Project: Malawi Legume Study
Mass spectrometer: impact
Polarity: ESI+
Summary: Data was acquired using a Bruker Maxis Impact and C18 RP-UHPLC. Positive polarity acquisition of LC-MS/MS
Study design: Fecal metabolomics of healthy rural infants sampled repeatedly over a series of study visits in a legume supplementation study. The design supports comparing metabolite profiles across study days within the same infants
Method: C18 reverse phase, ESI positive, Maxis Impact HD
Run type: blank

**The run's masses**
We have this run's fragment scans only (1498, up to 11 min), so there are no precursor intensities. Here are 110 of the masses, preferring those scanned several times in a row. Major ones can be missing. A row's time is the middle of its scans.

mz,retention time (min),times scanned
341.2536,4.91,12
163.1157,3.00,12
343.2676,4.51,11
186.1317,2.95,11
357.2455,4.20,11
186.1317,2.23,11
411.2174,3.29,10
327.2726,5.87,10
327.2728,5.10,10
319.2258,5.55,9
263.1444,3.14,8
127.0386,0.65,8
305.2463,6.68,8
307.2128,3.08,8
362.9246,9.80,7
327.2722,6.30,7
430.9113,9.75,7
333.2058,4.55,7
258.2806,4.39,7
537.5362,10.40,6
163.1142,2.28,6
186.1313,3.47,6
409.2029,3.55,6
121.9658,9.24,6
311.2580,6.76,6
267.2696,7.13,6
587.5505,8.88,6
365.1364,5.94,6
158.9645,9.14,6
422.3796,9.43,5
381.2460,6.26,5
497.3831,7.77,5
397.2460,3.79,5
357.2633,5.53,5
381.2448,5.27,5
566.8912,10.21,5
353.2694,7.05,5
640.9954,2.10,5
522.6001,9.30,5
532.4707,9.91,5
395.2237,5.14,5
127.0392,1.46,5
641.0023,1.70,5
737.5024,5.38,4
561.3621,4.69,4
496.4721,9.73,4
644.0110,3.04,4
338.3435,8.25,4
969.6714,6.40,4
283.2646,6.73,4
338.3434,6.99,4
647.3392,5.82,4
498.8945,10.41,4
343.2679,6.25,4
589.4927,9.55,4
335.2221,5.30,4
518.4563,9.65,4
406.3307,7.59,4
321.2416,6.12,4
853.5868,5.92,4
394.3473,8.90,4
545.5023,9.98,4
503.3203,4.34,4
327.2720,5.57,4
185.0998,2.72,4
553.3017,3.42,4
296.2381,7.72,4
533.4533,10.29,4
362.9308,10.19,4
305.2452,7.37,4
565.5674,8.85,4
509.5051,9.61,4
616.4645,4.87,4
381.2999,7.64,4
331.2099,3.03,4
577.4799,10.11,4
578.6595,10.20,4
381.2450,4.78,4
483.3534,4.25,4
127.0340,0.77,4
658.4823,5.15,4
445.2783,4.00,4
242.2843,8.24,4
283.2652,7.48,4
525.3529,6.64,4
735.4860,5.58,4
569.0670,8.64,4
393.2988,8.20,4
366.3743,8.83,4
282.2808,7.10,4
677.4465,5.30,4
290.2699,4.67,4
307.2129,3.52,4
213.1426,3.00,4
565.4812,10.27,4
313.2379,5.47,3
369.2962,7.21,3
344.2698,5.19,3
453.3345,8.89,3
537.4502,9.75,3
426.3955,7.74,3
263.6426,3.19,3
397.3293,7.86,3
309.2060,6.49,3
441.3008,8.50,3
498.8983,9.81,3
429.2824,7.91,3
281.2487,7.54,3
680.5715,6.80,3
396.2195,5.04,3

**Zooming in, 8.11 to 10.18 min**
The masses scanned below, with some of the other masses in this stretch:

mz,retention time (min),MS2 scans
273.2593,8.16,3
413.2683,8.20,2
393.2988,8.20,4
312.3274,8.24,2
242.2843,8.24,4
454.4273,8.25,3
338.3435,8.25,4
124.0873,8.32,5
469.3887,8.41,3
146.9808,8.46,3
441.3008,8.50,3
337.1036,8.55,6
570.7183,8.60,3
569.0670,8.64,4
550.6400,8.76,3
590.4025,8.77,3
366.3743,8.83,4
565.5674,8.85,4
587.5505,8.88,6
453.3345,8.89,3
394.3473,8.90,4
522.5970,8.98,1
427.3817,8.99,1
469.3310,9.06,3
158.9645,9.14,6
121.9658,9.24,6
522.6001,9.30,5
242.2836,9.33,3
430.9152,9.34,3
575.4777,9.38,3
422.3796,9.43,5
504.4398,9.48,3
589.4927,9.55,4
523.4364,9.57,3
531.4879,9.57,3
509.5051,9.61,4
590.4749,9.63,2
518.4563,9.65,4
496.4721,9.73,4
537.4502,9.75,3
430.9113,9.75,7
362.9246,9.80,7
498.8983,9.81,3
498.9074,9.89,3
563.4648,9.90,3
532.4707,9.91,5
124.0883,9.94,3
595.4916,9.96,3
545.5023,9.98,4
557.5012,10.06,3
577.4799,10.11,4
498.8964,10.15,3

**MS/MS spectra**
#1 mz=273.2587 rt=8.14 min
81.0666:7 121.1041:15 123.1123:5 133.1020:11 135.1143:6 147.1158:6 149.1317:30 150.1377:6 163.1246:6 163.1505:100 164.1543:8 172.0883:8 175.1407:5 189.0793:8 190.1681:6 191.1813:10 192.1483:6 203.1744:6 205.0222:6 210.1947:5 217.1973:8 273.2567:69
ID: Composition C20H33+; not identified further.

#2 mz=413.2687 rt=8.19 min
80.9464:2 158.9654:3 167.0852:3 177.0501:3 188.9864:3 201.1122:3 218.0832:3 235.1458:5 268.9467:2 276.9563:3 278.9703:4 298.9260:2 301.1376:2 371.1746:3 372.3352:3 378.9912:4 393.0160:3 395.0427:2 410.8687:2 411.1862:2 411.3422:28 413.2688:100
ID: Ion formula probably C24H38NaO4+. A better scan would help confirm this.

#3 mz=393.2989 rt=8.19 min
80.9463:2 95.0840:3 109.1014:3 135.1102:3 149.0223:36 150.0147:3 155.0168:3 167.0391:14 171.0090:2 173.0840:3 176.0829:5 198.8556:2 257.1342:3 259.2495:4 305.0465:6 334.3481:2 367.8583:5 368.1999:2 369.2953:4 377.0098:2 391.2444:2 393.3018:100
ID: Ion formula probably C24H41O4+. A better scan would help confirm this.
Peak formulas, by exact mass:
- 393.3018: C24H41O4+ precursor
- 149.0223: C8H5O3+
- 109.1014: C8H13+

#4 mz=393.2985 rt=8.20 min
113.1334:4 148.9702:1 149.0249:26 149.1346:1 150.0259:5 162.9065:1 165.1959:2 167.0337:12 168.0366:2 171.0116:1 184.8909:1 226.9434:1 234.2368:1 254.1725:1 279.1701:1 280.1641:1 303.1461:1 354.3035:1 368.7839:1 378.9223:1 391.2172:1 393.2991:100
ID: Ion formula probably C24H41O4+. A better scan would help confirm this.

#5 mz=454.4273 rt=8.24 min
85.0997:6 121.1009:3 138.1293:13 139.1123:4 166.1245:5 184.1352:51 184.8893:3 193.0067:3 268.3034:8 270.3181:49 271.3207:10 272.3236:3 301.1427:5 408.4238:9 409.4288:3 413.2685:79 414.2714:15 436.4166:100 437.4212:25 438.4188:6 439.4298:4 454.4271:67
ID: Composition C28H56NO3+; not identified further. A better scan would help confirm this.

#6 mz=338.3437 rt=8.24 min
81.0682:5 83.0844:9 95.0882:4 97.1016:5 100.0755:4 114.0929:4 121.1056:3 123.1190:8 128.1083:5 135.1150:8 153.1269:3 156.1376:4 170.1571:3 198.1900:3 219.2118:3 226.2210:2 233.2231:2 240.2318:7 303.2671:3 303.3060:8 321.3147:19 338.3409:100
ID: Likely the lipid FA 22:1 amide (C22H43NO, [M+H]+).

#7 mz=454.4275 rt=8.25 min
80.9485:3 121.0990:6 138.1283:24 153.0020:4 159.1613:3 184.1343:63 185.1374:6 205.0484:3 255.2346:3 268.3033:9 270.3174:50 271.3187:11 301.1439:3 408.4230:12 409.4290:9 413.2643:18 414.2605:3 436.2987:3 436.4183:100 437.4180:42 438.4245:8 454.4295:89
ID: Tentatively 10-(octadecylamino)-10-oxodecanoic acid, CCCCCCCCCCCCCCCCCCNC(=O)CCCCCCCCC(=O)O or a related isomer (C28H55NO3, [M+H]+). Likely class: Fatty Acyls.
Peak formulas, by exact mass:
- 454.4295: C28H56NO3+ precursor
- 436.4183: C28H54NO2+ loss of H2O
- 408.4230: C27H54NO+ loss of CH2O2
- 270.3174: C18H40N+
- 184.1343: C10H18NO2+
- 138.1283: C9H16N+

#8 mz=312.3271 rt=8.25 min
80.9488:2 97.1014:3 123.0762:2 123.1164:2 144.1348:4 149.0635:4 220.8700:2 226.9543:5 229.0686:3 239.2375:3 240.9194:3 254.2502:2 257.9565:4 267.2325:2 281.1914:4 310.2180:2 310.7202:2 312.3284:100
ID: Ion formula probably C20H42NO+. A better scan would help confirm this.

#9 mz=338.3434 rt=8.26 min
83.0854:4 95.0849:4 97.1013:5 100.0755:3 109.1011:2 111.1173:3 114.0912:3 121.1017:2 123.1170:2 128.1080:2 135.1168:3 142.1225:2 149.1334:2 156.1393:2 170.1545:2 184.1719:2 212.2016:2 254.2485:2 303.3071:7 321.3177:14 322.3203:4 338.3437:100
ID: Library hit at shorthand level: FA 22:1 amide | C22H43NO | [M+H]+. Double-bond position and branching are not determined. Compound class: fatty acid amide.
Peak formulas, by exact mass:
- 338.3437: C22H44NO+ precursor
- 321.3177: C22H41O+ loss of NH3
- 303.3071: C22H39+ loss of H2O + NH3
- 254.2485: C16H32NO+ loss of C6H12
- 212.2016: C13H26NO+
- 170.1545: C10H20NO+
- 156.1393: C9H18NO+
- 149.1334: C11H17+
- 142.1225: C8H16NO+
- 135.1168: C10H15+
- 128.1080: C7H14NO+
- 123.1170: C9H15+
- 121.1017: C9H13+
- 114.0912: C6H12NO+
- 111.1173: C8H15+
- 109.1011: C8H13+
- 100.0755: C5H10NO+
- 97.1013: C7H13+
- 95.0849: C7H11+
- 83.0854: C6H11+

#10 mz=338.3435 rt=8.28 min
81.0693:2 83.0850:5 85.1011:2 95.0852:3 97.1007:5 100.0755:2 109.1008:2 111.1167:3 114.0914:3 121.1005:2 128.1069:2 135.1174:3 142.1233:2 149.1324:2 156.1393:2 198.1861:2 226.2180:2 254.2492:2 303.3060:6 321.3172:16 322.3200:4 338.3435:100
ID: Lipid FA 22:1 amide (C22H43NO, [M+H]+), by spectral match. Double-bond position and branching are not determined.
Peak formulas, by exact mass:
- 338.3435: C22H44NO+ precursor
- 321.3172: C22H41O+ loss of NH3
- 303.3060: C22H39+ loss of H2O + NH3
- 254.2492: C16H32NO+ loss of C6H12
- 226.2180: C14H28NO+
- 198.1861: C12H24NO+
- 156.1393: C9H18NO+
- 149.1324: C11H17+
- 142.1233: C8H16NO+
- 135.1174: C10H15+
- 128.1069: C7H14NO+
- 121.1005: C9H13+
- 114.0914: C6H12NO+
- 111.1167: C8H15+
- 109.1008: C8H13+
- 100.0755: C5H10NO+
- 97.1007: C7H13+
- 95.0852: C7H11+
- 85.1011: C6H13+
- 83.0850: C6H11+
- 81.0693: C6H9+

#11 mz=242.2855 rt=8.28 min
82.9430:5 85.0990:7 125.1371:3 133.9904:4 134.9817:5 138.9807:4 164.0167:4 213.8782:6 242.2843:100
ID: Ion formula probably C16H36N+.

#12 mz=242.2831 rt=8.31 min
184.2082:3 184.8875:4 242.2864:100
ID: Composition C16H36N+; not identified further. A better scan would help confirm this.

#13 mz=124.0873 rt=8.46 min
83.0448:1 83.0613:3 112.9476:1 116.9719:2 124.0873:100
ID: Ion formula probably C6H10N3+.

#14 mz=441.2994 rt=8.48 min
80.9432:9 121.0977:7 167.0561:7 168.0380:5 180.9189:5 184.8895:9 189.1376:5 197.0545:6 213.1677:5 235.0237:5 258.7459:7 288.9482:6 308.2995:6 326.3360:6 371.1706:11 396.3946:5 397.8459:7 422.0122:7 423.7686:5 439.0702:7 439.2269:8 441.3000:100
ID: Composition C26H42NaO4+; not identified further. This ion alone may not settle the call.

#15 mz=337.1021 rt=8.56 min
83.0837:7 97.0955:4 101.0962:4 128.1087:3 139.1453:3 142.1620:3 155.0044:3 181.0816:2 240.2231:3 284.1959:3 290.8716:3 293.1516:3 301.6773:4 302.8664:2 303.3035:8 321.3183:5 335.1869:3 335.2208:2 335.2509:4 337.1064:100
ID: Ion formula probably C18H18NaO5+. A better scan would help confirm this.

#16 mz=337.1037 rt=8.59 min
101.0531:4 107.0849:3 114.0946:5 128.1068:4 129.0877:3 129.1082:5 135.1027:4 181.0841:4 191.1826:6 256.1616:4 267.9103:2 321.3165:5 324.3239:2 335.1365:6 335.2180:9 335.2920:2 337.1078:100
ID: Ion formula probably C18H18NaO5+. A better scan would help confirm this.

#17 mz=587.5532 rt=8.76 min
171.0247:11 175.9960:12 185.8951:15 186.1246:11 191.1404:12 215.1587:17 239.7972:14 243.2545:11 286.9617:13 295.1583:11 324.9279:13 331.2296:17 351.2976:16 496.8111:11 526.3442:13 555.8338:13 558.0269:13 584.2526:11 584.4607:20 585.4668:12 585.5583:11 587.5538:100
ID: Ion formula probably C36H72N2NaO2+. This ion alone may not settle the call. Much of the strong signal is not assigned to this ion.

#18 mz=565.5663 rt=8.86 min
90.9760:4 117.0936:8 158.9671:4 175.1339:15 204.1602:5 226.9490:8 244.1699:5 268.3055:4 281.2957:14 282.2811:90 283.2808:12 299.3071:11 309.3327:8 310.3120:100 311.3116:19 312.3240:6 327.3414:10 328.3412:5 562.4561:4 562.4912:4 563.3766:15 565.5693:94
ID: [M+H]+ of C36H72N2O2; probably N-[2-(hexadecanoylamino)ethyl]octadecanamide, CCCCCCCCCCCCCCCCCC(=O)NCCNC(=O)CCCCCCCCCCCCCCC or a near isomer. Likely class: Fatty Acyls. A better scan would help confirm this.
Peak formulas, by exact mass:
- 565.5693: C36H73N2O2+ precursor
- 312.3240: C20H42NO+
- 310.3120: C20H40NO+
- 299.3071: C18H39N2O+
- 282.2811: C18H36NO+
- 281.2957: C18H37N2+

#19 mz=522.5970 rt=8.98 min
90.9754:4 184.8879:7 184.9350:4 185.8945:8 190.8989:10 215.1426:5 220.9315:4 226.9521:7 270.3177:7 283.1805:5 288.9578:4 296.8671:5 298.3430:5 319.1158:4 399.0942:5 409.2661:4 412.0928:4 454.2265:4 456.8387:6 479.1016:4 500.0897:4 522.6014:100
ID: Ion formula probably C36H76N+.

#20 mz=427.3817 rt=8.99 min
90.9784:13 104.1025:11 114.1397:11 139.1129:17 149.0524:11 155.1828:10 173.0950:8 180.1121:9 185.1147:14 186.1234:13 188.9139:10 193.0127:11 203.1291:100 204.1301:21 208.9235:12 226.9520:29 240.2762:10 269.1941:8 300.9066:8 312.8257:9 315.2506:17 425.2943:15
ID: Ion formula probably C26H51O4+. A better scan would help confirm this.

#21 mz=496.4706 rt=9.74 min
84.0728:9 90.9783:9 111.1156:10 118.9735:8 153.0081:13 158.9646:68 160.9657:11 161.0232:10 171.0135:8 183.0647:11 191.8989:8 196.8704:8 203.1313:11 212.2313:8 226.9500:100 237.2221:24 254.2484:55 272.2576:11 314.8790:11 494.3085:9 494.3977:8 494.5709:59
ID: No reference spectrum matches. Formula: undetermined. Small ions: 111.1156 C8H15+.

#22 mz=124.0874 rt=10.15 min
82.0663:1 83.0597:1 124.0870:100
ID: Composition C6H10N3+; not identified further.
Peak formulas, by exact mass:
- 124.0870: C6H10N3+ precursor
- 83.0597: C4H7N2+ loss of C2H3N
- 82.0663: C5H8N+ loss of CH2N2

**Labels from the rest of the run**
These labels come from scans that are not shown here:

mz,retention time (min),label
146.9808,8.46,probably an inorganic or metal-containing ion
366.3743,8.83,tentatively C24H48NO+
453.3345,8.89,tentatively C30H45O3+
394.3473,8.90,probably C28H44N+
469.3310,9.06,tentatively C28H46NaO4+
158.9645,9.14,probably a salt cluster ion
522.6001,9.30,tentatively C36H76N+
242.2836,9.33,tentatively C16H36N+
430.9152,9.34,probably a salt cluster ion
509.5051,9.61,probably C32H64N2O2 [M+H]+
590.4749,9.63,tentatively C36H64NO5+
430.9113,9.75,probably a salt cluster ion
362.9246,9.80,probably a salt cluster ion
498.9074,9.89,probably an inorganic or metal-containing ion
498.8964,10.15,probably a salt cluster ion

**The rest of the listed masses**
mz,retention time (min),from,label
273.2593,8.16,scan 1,probably C20H33+
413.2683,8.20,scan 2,tentatively C24H38NaO4+
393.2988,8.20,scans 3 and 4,tentatively C24H41O4+
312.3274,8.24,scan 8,tentatively C20H42NO+
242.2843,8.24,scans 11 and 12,tentatively C16H36N+
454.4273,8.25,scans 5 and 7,"tentatively 10-(octadecylamino)-10-oxodecanoic acid or an isomer, C28H55NO3 [M+H]+, usually a lab contaminant"
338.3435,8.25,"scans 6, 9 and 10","likely FA 22:1 amide, C22H43NO [M+H]+, usually a lab contaminant"
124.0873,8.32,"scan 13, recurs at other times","tentatively C6H10N3+ (perhaps background, or a peak's tail)"
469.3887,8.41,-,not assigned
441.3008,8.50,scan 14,probably C26H42NaO4+
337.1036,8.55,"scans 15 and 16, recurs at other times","tentatively C18H18NaO5+ (perhaps background, or a peak's tail)"
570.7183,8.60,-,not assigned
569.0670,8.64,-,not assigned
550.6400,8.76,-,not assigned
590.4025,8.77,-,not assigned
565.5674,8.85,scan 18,"likely N-[2-(hexadecanoylamino)ethyl]octadecanamide or an isomer, C36H72N2O2 [M+H]+, usually a lab contaminant"
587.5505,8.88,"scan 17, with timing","probably [M+Na]+ of the molecule that gives 565.5674 (likely N-[2-(hexadecanoylamino)ethyl]octadecanamide or an isomer), usually a lab contaminant"
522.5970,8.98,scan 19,tentatively C36H76N+
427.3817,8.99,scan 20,tentatively C26H51O4+
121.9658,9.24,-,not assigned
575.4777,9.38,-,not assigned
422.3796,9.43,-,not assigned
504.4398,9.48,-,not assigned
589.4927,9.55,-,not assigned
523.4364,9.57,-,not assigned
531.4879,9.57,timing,probably [M+Na]+ of the molecule that gives 509.5051 (C32H64N2O2)
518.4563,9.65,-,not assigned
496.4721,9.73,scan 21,not assigned
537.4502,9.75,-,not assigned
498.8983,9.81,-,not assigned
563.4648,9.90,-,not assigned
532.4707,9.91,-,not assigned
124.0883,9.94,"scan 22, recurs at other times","C6H10N3+ (perhaps background, or a peak's tail)"
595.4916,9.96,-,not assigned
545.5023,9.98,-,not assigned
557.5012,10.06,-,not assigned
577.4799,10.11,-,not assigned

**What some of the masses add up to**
- At 8.85 min, 2 masses probably come from one molecule, likely N-[2-(hexadecanoylamino)ethyl]octadecanamide or an isomer (C36H72N2O2), usually a lab contaminant: 565.5674 [M+H]+ and 587.5505 [M+Na]+.
- At 9.61 min, 2 masses probably come from one molecule, C32H64N2O2: 509.5051 [M+H]+ and 531.4879 [M+Na]+.